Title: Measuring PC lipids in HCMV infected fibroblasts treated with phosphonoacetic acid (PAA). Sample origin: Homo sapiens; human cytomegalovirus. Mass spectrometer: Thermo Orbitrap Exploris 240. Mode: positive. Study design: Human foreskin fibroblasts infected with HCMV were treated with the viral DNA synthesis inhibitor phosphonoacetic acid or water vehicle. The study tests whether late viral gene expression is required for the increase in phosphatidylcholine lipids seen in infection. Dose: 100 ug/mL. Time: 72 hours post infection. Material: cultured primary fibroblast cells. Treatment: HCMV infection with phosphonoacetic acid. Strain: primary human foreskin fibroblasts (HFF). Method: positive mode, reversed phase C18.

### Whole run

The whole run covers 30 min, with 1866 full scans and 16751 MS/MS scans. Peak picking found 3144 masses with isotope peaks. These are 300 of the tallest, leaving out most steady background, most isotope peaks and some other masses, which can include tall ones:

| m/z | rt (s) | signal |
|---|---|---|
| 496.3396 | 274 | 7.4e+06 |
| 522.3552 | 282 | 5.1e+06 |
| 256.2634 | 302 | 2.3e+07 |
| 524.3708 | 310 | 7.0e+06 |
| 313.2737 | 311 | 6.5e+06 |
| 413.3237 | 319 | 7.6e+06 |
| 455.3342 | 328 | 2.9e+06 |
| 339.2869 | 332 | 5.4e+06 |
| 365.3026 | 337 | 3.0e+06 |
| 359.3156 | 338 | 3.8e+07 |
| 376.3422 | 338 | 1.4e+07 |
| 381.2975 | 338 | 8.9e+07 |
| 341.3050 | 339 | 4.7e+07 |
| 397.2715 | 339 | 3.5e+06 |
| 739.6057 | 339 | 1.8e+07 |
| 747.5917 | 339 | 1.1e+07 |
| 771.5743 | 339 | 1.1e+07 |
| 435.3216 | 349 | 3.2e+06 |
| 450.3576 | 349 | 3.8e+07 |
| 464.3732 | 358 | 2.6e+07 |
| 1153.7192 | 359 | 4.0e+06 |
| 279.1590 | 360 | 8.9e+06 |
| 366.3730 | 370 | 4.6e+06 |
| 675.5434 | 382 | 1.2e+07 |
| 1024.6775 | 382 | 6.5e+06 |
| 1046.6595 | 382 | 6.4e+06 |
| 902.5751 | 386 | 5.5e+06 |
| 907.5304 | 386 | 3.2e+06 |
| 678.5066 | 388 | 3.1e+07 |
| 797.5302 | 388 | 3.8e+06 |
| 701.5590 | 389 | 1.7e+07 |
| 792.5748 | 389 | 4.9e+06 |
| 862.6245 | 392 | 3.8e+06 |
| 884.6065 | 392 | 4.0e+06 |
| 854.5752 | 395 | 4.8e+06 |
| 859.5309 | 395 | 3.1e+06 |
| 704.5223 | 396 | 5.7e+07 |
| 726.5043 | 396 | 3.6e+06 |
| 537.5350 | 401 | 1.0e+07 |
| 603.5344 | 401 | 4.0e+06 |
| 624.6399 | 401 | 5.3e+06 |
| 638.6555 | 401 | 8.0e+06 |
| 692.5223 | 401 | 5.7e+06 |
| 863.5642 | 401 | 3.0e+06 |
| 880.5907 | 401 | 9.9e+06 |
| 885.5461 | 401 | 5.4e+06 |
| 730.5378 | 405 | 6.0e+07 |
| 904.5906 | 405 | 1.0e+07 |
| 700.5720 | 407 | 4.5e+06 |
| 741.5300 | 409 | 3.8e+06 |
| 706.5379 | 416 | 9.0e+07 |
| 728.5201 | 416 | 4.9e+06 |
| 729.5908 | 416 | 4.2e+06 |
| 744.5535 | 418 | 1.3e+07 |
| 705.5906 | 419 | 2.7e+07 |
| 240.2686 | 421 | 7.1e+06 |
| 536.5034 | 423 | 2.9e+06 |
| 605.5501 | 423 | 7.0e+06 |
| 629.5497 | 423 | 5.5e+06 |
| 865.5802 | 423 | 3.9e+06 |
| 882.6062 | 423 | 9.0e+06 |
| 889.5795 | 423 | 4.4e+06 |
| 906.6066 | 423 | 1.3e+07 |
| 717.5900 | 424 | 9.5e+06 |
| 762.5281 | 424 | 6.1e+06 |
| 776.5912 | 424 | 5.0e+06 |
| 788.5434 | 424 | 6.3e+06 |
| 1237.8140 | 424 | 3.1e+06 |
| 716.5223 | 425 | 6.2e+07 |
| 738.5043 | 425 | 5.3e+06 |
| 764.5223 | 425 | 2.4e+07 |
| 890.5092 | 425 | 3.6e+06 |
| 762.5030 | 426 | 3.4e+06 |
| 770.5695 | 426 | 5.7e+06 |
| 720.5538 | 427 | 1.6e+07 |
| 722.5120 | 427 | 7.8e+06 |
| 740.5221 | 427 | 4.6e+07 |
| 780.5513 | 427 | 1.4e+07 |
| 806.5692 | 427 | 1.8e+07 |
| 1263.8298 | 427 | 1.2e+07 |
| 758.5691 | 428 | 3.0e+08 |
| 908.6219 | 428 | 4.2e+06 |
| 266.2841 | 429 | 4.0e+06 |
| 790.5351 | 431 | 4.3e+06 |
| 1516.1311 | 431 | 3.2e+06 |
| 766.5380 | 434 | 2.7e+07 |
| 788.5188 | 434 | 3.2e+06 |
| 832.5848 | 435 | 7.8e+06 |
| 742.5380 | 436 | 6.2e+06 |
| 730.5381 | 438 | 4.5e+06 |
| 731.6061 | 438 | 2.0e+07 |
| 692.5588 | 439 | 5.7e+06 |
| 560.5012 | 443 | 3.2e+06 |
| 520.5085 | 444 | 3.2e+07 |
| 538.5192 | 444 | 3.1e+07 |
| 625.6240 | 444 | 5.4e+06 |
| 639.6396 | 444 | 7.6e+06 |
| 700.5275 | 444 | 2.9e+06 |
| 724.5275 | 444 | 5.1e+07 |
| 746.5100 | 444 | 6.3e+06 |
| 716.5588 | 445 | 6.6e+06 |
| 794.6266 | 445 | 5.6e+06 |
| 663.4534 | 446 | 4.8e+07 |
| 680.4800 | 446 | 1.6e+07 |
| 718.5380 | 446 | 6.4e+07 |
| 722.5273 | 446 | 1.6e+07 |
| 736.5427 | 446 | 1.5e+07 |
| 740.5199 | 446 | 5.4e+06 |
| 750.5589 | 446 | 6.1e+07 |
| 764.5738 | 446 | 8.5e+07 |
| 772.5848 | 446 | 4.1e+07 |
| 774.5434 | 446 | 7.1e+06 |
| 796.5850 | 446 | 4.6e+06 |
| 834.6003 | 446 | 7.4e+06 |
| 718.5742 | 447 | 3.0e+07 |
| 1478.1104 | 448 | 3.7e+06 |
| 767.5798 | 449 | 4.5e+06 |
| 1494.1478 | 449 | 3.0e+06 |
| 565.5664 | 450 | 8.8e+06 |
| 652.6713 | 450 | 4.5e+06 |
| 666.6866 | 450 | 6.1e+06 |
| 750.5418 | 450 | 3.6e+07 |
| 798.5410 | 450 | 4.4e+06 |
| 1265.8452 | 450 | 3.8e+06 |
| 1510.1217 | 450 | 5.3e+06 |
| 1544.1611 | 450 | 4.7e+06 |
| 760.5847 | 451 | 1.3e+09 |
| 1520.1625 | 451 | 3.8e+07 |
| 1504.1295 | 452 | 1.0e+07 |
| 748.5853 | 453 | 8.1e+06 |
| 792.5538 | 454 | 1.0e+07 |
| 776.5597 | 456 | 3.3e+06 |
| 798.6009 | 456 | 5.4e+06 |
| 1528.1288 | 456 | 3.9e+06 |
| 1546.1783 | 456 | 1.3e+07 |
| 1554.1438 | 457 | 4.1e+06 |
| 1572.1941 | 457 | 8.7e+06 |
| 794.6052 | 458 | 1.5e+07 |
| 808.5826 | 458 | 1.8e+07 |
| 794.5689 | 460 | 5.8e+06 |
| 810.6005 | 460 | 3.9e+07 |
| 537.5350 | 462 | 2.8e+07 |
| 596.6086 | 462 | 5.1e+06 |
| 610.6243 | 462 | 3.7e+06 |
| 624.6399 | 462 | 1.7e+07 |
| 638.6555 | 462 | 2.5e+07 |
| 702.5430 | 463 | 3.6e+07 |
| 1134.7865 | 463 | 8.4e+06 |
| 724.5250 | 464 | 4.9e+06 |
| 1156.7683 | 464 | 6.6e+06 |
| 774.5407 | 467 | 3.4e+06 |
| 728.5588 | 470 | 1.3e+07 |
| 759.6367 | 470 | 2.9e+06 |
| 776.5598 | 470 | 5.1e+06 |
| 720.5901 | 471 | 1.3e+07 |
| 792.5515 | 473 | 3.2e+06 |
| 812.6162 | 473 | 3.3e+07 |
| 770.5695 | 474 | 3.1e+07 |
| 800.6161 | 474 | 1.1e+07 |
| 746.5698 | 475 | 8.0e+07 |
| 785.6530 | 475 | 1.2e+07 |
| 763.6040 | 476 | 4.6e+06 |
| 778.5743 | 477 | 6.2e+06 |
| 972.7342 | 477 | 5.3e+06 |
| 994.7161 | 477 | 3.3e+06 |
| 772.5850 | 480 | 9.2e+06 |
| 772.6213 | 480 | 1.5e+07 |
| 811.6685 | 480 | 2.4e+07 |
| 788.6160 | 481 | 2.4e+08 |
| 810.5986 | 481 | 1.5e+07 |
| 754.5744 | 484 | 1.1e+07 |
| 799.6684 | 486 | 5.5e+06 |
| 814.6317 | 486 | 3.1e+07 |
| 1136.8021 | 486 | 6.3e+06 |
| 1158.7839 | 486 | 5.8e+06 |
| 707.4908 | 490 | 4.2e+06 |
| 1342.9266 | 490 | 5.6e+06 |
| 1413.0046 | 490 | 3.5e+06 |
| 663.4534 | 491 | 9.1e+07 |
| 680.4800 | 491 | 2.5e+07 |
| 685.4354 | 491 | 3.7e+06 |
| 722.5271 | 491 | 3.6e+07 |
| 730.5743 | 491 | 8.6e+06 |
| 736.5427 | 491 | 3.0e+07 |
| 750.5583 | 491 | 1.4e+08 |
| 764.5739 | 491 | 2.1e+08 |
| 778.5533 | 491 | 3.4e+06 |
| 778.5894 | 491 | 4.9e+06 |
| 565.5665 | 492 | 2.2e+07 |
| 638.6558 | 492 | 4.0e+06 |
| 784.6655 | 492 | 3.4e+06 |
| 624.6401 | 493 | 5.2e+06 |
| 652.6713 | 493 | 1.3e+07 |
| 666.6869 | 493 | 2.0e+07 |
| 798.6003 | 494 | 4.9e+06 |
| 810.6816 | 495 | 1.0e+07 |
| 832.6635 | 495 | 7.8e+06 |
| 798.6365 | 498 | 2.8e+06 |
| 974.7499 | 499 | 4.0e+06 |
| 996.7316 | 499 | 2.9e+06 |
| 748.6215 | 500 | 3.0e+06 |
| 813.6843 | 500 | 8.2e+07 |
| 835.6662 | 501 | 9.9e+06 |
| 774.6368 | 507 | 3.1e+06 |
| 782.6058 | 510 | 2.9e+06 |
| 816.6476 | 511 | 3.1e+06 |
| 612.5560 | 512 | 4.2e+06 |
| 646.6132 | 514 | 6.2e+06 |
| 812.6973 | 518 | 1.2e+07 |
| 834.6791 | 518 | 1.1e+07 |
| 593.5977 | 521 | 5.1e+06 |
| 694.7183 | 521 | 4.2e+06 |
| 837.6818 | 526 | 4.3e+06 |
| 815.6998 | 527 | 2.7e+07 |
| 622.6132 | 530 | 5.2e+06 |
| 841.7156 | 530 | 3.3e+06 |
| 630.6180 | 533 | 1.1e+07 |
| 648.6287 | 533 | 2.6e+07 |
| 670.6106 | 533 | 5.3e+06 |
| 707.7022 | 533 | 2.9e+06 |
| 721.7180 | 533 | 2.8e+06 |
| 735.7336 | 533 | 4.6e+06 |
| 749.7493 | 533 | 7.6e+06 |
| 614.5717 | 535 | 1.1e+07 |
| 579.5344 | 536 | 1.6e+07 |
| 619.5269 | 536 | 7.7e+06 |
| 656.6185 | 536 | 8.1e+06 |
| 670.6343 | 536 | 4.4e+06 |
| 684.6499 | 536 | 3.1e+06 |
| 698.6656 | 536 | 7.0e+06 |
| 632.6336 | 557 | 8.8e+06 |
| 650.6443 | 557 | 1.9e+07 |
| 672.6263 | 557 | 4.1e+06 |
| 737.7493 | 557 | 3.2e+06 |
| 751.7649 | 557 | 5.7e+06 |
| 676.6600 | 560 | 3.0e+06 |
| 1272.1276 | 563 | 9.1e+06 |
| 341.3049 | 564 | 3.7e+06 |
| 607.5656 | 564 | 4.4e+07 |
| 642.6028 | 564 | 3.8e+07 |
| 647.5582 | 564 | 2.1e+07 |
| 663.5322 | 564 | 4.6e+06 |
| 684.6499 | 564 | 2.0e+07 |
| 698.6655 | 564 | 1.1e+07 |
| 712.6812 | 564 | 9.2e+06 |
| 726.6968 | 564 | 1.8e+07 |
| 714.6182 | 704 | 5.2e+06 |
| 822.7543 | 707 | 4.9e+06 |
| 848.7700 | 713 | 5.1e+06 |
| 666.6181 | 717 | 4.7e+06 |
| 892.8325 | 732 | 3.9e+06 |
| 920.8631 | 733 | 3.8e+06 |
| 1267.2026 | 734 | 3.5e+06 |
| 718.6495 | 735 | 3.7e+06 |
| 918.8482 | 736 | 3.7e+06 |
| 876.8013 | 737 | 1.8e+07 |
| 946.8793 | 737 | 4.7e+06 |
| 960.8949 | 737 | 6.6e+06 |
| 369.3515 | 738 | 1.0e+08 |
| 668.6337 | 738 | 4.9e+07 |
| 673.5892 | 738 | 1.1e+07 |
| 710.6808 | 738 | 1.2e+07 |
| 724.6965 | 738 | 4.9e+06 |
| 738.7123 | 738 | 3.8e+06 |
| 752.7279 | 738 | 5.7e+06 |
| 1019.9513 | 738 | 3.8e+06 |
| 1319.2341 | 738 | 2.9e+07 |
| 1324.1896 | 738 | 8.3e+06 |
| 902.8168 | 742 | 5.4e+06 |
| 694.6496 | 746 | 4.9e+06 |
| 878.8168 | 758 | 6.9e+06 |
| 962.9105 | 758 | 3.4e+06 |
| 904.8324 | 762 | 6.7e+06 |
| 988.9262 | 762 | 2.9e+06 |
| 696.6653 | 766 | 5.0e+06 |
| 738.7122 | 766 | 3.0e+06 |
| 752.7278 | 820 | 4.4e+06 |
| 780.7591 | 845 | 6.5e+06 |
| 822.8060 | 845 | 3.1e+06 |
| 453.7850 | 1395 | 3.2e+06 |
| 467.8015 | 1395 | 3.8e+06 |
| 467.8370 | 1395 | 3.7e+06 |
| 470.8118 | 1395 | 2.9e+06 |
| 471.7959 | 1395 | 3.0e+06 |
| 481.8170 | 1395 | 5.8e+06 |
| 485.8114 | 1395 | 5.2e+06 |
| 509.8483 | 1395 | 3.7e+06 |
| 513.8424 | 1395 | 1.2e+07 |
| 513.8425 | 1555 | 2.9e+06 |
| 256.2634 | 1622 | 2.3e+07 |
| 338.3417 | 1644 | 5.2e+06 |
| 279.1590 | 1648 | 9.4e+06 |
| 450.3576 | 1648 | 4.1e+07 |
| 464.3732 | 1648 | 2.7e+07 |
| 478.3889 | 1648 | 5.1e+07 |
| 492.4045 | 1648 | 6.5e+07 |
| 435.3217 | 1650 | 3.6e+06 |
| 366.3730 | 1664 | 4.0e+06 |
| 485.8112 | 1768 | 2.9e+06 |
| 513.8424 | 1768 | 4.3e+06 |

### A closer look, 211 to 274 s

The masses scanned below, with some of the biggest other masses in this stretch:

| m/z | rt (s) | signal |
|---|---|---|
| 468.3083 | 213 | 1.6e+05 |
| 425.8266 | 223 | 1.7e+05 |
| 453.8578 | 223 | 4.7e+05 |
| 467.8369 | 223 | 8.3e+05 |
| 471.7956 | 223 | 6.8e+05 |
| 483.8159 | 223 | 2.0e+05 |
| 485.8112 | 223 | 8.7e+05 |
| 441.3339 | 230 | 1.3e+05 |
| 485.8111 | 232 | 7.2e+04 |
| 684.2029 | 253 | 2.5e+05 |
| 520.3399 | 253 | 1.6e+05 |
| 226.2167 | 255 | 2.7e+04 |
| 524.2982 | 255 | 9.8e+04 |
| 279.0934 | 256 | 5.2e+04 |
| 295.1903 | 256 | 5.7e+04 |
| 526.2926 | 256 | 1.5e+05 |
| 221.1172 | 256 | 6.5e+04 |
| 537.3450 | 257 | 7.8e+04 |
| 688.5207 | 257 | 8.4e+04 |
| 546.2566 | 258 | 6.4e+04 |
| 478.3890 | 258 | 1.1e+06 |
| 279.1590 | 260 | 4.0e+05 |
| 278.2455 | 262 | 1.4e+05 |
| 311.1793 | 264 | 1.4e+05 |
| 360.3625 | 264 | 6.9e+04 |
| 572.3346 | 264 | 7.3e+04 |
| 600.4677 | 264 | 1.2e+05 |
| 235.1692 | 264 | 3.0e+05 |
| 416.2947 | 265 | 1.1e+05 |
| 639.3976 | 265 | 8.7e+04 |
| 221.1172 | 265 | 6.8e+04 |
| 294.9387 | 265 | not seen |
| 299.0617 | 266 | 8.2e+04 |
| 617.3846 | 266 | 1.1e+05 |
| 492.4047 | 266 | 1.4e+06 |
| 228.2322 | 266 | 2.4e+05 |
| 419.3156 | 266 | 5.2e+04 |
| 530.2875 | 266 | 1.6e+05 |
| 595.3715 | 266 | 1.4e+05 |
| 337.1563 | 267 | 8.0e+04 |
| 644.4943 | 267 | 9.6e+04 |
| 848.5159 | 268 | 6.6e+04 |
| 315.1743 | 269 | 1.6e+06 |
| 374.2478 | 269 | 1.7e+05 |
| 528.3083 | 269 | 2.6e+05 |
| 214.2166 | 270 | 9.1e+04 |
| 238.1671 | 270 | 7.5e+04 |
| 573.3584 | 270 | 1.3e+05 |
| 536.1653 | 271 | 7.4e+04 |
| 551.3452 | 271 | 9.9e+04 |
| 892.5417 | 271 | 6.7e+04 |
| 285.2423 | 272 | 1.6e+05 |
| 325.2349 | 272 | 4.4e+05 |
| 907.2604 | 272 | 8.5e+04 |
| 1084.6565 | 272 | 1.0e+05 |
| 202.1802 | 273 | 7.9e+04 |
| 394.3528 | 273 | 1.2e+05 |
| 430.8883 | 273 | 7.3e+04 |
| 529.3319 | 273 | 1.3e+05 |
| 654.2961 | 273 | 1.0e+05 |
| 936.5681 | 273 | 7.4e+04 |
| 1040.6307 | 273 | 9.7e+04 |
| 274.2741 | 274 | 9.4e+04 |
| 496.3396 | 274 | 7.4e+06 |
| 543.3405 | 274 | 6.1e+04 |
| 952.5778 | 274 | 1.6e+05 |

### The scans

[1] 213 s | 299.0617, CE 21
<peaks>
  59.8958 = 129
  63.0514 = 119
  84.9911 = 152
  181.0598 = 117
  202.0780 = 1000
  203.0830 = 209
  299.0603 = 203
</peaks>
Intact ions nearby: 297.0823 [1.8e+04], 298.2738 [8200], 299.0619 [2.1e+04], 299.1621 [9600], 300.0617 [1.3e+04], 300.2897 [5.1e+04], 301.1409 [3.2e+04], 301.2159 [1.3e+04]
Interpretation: Tentative formulas, best first: C12H16N2O3PS+, score 0.12. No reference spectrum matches.

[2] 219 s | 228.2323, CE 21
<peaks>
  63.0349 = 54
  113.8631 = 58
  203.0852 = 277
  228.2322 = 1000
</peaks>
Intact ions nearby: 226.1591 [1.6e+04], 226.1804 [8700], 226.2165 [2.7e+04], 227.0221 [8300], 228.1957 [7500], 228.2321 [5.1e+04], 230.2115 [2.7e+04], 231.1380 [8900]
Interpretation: Best ion formula, uncertain: C14H30NO+.

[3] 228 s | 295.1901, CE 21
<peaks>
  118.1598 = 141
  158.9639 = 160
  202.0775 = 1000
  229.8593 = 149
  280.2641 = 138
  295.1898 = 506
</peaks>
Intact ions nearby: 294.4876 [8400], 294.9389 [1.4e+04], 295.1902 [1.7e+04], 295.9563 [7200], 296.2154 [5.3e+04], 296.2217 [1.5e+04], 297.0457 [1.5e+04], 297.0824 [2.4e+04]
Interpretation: Best ion formula, uncertain: C17H27O4+. Another ion of the same compound would help confirm this. Much of the strong signal is not assigned to this ion.

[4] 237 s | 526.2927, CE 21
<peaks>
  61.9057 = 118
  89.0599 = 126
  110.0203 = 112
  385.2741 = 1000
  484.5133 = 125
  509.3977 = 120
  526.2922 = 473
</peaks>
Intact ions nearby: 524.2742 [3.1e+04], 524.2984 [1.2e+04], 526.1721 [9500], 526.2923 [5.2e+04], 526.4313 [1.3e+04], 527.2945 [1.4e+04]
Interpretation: LPE 22:6, C27H44NO7P, [M+H]+; lysophosphatidylethanolamine by its class-specific fragments.
Assigned peaks:
  385.2741 = C25H37O3+
  526.2922 = precursor

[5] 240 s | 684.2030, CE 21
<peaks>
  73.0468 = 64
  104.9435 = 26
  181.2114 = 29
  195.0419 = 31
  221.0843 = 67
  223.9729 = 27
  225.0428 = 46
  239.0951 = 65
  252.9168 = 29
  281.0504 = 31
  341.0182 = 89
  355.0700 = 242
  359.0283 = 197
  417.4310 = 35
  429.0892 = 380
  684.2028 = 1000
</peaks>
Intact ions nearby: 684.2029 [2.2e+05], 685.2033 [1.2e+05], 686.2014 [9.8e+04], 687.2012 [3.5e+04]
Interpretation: Reads as siloxane background ion.

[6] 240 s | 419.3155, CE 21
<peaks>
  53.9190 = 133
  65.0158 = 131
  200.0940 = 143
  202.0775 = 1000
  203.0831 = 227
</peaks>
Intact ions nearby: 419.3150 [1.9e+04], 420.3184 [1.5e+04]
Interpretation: No formula scored well. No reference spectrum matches.

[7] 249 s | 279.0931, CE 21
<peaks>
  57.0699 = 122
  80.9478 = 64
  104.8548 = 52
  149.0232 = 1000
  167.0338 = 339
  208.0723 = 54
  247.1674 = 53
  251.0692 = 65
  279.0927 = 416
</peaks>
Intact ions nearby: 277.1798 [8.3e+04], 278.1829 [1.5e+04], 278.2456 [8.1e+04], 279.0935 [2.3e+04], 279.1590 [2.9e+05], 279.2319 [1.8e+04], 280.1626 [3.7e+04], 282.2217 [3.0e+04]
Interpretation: Best ion formula, uncertain: C18H16OP+. The call may need more than this one scan. Much of the strong signal is not assigned to this ion. The spectrum may be mixed.

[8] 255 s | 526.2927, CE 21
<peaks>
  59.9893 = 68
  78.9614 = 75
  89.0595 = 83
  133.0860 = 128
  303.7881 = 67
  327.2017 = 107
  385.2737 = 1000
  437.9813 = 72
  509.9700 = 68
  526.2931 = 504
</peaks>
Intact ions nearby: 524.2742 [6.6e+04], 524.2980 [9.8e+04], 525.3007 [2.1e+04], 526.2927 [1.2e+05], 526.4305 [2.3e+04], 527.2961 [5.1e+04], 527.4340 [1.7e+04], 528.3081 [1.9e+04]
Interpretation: Level 3: LPE 22:6 | C27H44NO7P | [M+H]+.
Assigned peaks:
  385.2737 = C25H37O3+
  526.2931 = precursor

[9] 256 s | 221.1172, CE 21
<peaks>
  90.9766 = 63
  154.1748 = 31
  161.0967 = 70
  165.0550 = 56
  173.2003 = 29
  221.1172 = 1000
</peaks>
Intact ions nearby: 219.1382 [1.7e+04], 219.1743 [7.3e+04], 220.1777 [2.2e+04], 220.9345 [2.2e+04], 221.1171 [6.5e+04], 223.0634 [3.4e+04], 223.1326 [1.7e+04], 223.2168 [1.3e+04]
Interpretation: Composition C13H17O3+; not identified further.
Assigned peaks:
  161.0967 = C11H13O+ (loss of C2H4O2)
  165.0550 = C9H9O3+ (loss of C4H8)
  221.1172 = precursor
Possible structures for C13H16O3 [M+H]+ (probability):
  COC(=O)C1CCc2cccc(OC)c2C1 0.11
  COC(=O)C1CCc2c(cccc2OC)C1 0.04
  something else 0.85

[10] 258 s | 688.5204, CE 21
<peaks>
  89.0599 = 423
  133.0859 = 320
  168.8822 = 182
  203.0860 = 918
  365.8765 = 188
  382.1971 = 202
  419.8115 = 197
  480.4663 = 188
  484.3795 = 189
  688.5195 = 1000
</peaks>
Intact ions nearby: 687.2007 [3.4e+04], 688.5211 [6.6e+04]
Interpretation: Best ion formula, uncertain: C34H74NO12+.
Assigned peaks:
  89.0599 = C4H9O2+
  133.0859 = C6H13O3+
  203.0860 = C16H11+
  688.5195 = precursor
Possible structures for C34H70O12 [M+NH4]+ (probability):
  CCCCCCCCCCCCOCCOCCOCCOCCOCCOCCOCCOCCOCCOCCOCCO 0.20
  something else 0.80

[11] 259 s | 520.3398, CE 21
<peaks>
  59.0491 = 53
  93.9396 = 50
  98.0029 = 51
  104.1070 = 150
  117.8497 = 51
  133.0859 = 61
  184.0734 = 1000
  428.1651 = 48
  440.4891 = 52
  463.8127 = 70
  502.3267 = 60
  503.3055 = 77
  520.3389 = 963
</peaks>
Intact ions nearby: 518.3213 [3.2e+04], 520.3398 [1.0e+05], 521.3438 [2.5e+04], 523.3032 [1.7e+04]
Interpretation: Fragments are those of a lysophosphatidylcholine. Mass fits LPC 18:2, C26H50NO7P, as [M+H]+. The chain is known only by its carbons and double bonds.
Assigned peaks:
  59.0491 = C3H7O+
  104.1070 = C5H14NO+
  184.0734 = C5H15NO4P+
  520.3389 = precursor

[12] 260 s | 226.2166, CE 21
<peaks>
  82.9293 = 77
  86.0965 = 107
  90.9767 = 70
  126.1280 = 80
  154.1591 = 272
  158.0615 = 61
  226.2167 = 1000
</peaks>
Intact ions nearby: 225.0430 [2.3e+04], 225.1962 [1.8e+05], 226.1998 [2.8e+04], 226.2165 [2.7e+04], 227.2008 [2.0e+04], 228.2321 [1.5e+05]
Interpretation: Composition C14H28NO+; not identified further.
Assigned peaks:
  86.0965 = C5H12N+
  126.1280 = C8H16N+
  154.1591 = C10H20N+ (loss of C4H8O)
  226.2167 = precursor

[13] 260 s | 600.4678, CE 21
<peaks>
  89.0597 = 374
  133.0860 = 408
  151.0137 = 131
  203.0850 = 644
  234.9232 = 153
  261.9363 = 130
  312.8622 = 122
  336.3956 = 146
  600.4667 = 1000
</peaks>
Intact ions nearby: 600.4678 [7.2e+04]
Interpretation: Best ion formula, uncertain: C30H66NO10+.

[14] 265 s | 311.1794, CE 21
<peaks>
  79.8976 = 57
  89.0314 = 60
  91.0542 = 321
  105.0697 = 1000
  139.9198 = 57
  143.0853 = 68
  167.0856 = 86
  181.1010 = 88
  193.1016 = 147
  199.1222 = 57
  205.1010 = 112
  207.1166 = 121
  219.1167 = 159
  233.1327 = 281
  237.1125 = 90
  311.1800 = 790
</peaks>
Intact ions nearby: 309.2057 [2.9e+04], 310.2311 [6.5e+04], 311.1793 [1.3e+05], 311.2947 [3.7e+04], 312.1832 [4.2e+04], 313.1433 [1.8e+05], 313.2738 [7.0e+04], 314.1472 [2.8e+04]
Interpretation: Formula only (level 4): ion C24H23+; adduct uncertain.
Assigned peaks:
  91.0542 = C7H7+
  105.0697 = C8H9+
  143.0853 = C11H11+
  167.0856 = C13H11+
  181.1010 = C14H13+
  193.1016 = C15H13+
  205.1010 = C16H13+
  207.1166 = C16H15+
  219.1167 = C17H15+ (loss of C7H8)
  233.1327 = C18H17+ (loss of C6H6)
  311.1800 = precursor

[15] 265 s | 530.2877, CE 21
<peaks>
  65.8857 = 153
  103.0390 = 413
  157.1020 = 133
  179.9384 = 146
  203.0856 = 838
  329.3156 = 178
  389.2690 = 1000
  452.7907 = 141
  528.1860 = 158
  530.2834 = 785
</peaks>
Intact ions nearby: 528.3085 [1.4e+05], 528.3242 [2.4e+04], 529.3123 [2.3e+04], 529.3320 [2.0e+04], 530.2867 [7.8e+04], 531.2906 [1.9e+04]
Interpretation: Losses from the precursor: C2H8NO4P to 389.2690. No formula scored well. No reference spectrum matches.

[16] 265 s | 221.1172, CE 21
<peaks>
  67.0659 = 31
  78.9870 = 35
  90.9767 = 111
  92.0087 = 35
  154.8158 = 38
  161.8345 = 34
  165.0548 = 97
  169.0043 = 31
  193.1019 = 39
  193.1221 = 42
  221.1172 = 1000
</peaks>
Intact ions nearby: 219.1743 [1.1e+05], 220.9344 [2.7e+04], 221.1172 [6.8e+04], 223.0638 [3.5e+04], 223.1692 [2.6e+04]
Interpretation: Best ion formula, uncertain: C13H17O3+. A better scan would help confirm this.

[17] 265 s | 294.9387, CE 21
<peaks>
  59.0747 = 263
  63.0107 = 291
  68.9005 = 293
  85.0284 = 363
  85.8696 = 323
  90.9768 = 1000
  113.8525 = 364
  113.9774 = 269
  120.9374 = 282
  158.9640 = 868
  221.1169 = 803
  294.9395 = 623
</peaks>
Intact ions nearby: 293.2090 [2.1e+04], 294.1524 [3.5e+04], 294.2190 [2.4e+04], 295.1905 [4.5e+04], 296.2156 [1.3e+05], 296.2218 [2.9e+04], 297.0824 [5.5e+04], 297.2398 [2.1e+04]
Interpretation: Reads as salt cluster ion.

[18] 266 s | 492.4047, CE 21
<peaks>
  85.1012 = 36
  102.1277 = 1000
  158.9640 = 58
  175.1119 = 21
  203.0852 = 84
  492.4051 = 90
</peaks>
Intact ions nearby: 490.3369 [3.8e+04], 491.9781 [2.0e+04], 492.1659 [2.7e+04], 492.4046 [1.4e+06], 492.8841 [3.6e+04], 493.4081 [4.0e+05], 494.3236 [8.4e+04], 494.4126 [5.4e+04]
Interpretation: [M+H]+ of C30H53NO4; a weak lead is CCCCCCNC(=O)CCC(C)C1CCC2C3C(O)CC4CC(O)CCC4(C)C3CC(O)C12C or something close to it.
Assigned peaks:
  102.1277 = C6H16N+
  492.4051 = precursor
Possible structures for C30H53NO4 [M+H]+ (probability):
  CCCCCCNC(=O)CCC(C)C1CCC2C3C(O)CC4CC(O)CCC4(C)C3CC(O)C12C 0.24
  CCCCCCNC(=O)CCC(C)C1CCC2C3C(O)C(O)C4CC(O)CCC4(C)C3CCC12C (in silico) 0.04
  something else 0.72

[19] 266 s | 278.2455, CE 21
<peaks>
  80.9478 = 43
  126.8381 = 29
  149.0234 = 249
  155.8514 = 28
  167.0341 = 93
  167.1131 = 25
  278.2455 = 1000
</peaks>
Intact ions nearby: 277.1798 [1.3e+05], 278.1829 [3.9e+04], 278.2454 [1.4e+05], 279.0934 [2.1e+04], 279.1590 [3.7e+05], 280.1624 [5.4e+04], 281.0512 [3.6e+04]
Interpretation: Best ion formula, uncertain: C16H33NNaO+. Another ion of the same compound would help confirm this.

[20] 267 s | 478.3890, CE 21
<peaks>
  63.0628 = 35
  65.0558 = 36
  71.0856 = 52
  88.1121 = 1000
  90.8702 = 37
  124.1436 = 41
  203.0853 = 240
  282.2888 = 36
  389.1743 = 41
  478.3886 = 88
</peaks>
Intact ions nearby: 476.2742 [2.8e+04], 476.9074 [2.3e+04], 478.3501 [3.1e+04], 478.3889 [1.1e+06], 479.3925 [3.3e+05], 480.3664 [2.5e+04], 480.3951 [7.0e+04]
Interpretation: Best ion formula, uncertain: C29H52NO4+.
Assigned peaks:
  71.0856 = C5H11+
  88.1121 = C5H14N+
  478.3886 = precursor

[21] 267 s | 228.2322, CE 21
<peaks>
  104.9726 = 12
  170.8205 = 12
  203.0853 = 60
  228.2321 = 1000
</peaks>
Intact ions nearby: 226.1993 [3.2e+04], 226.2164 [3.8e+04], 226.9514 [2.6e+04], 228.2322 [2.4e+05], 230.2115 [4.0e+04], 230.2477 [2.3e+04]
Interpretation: Best ion formula, uncertain: C14H30NO+. A better scan would help confirm this.

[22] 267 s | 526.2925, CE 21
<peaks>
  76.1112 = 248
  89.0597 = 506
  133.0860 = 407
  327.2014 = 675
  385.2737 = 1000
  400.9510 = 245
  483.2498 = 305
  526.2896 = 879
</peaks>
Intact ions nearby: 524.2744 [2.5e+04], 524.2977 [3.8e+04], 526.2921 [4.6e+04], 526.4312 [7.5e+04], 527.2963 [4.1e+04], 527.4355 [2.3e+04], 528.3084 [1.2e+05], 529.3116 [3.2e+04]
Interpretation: Losses from the precursor: C2H8NO4P to 385.2737. No formula scored well. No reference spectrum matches. The spectrum may be mixed.

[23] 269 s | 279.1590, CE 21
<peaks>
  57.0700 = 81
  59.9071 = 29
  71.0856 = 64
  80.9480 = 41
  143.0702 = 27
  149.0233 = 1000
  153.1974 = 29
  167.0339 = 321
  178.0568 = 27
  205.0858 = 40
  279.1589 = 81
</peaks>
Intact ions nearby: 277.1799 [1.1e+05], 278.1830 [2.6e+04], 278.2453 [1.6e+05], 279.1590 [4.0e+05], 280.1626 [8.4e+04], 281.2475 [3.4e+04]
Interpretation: [M+H]+ of C16H22O4; best candidate, uncertain: MEHP, CCCCC(CC)COC(=O)c1ccccc1C(=O)O. Class: Benzene and substituted derivatives.
Assigned peaks:
  57.0700 = C4H9+
  71.0856 = C5H11+
  149.0233 = C8H5O3+
  167.0339 = C8H7O4+
  205.0858 = C12H13O3+ (loss of C4H10O)
  279.1589 = precursor
Possible structures for C16H22O4 [M+H]+ (probability):
  MEHP, CCCCC(CC)COC(=O)c1ccccc1C(=O)O 0.66
  Octyl hydrogen phthalate, CCCCCCCCOC(=O)c1ccccc1C(=O)O 0.04
  something else 0.30

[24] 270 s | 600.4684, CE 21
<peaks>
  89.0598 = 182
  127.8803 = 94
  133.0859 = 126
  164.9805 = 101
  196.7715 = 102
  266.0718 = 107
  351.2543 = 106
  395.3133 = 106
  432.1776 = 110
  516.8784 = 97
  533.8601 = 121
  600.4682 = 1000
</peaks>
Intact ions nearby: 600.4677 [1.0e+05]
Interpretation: [M+NH4]+ of C30H62O10; a weak lead is Polidocanol, CCCCCCCCCCCCOCCOCCOCCOCCOCCOCCOCCOCCOCCO or something close to it.

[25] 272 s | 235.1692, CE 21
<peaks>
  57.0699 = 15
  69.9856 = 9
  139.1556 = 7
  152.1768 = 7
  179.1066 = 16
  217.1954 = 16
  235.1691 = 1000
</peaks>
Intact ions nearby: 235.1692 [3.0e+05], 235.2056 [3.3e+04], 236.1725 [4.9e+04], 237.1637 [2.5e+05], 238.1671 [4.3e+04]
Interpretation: C15H23O2+; most likely C15H22O2 as [M+H]+. No structure assigned.

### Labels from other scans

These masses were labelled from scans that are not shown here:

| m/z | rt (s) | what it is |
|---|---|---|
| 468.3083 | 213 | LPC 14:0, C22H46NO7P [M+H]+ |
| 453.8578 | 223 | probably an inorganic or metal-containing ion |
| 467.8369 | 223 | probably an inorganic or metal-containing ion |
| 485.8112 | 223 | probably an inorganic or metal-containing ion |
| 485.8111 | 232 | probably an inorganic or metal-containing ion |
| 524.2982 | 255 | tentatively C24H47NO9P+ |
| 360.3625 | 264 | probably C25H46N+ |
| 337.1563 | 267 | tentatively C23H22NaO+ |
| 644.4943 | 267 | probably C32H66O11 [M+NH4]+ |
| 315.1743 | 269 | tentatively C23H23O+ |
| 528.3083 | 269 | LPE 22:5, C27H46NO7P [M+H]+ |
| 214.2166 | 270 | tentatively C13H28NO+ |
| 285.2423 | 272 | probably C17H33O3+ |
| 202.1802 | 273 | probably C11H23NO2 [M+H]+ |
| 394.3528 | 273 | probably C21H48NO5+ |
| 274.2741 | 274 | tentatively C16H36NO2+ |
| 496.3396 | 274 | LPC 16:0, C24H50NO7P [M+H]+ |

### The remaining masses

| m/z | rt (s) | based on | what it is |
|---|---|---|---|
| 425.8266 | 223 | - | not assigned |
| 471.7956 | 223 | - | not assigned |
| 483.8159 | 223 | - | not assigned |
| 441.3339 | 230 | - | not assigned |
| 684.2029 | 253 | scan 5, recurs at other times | probably a siloxane background ion (perhaps background, or a peak's tail) |
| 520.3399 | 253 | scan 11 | LPC 18:2, C26H50NO7P [M+H]+ |
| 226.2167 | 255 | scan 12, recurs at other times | C14H28NO+ (perhaps background, or a peak's tail) |
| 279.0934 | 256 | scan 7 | tentatively C18H16OP+ (the spectrum may be mixed) |
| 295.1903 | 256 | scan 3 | tentatively C17H27O4+ (the spectrum may be mixed) |
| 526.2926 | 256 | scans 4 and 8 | LPE 22:6, C27H44NO7P [M+H]+ |
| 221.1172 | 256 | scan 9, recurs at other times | C13H17O3+ (perhaps background, or a peak's tail) |
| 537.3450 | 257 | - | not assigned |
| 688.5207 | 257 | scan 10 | tentatively C34H74NO12+ |
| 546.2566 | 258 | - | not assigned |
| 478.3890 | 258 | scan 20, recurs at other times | tentatively C29H52NO4+ (perhaps background, or a peak's tail) |
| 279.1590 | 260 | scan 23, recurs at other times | tentatively MEHP, C16H22O4 [M+H]+, usually a lab contaminant (perhaps background, or a peak's tail) |
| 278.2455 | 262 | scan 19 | tentatively C16H33NNaO+ |
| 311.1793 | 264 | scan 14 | C24H23+ |
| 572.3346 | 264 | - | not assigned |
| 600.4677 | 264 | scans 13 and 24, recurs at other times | tentatively Polidocanol or an isomer, C30H62O10 [M+NH4]+, usually a lab contaminant (perhaps background, or a peak's tail) |
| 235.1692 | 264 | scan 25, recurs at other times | probably C15H22O2 [M+H]+ (perhaps background, or a peak's tail) |
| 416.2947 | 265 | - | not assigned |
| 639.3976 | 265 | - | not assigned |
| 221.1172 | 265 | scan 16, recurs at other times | tentatively C13H17O3+ (perhaps background, or a peak's tail) |
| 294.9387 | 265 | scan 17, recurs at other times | probably a salt cluster ion (not in the survey scan, so doubtful) (perhaps background, or a peak's tail) |
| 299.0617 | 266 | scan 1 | not assigned |
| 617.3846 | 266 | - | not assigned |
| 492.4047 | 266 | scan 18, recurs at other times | tentatively CCCCCCNC(=O)CCC(C)C1CCC2C3C(O)CC4CC(O)CCC4(C)C3CC(O)C12C or an isomer, C30H53NO4 [M+H]+ (perhaps background, or a peak's tail) |
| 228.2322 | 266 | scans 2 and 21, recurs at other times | tentatively C14H30NO+ (perhaps background, or a peak's tail) |
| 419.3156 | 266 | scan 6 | not assigned |
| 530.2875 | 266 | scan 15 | not assigned |
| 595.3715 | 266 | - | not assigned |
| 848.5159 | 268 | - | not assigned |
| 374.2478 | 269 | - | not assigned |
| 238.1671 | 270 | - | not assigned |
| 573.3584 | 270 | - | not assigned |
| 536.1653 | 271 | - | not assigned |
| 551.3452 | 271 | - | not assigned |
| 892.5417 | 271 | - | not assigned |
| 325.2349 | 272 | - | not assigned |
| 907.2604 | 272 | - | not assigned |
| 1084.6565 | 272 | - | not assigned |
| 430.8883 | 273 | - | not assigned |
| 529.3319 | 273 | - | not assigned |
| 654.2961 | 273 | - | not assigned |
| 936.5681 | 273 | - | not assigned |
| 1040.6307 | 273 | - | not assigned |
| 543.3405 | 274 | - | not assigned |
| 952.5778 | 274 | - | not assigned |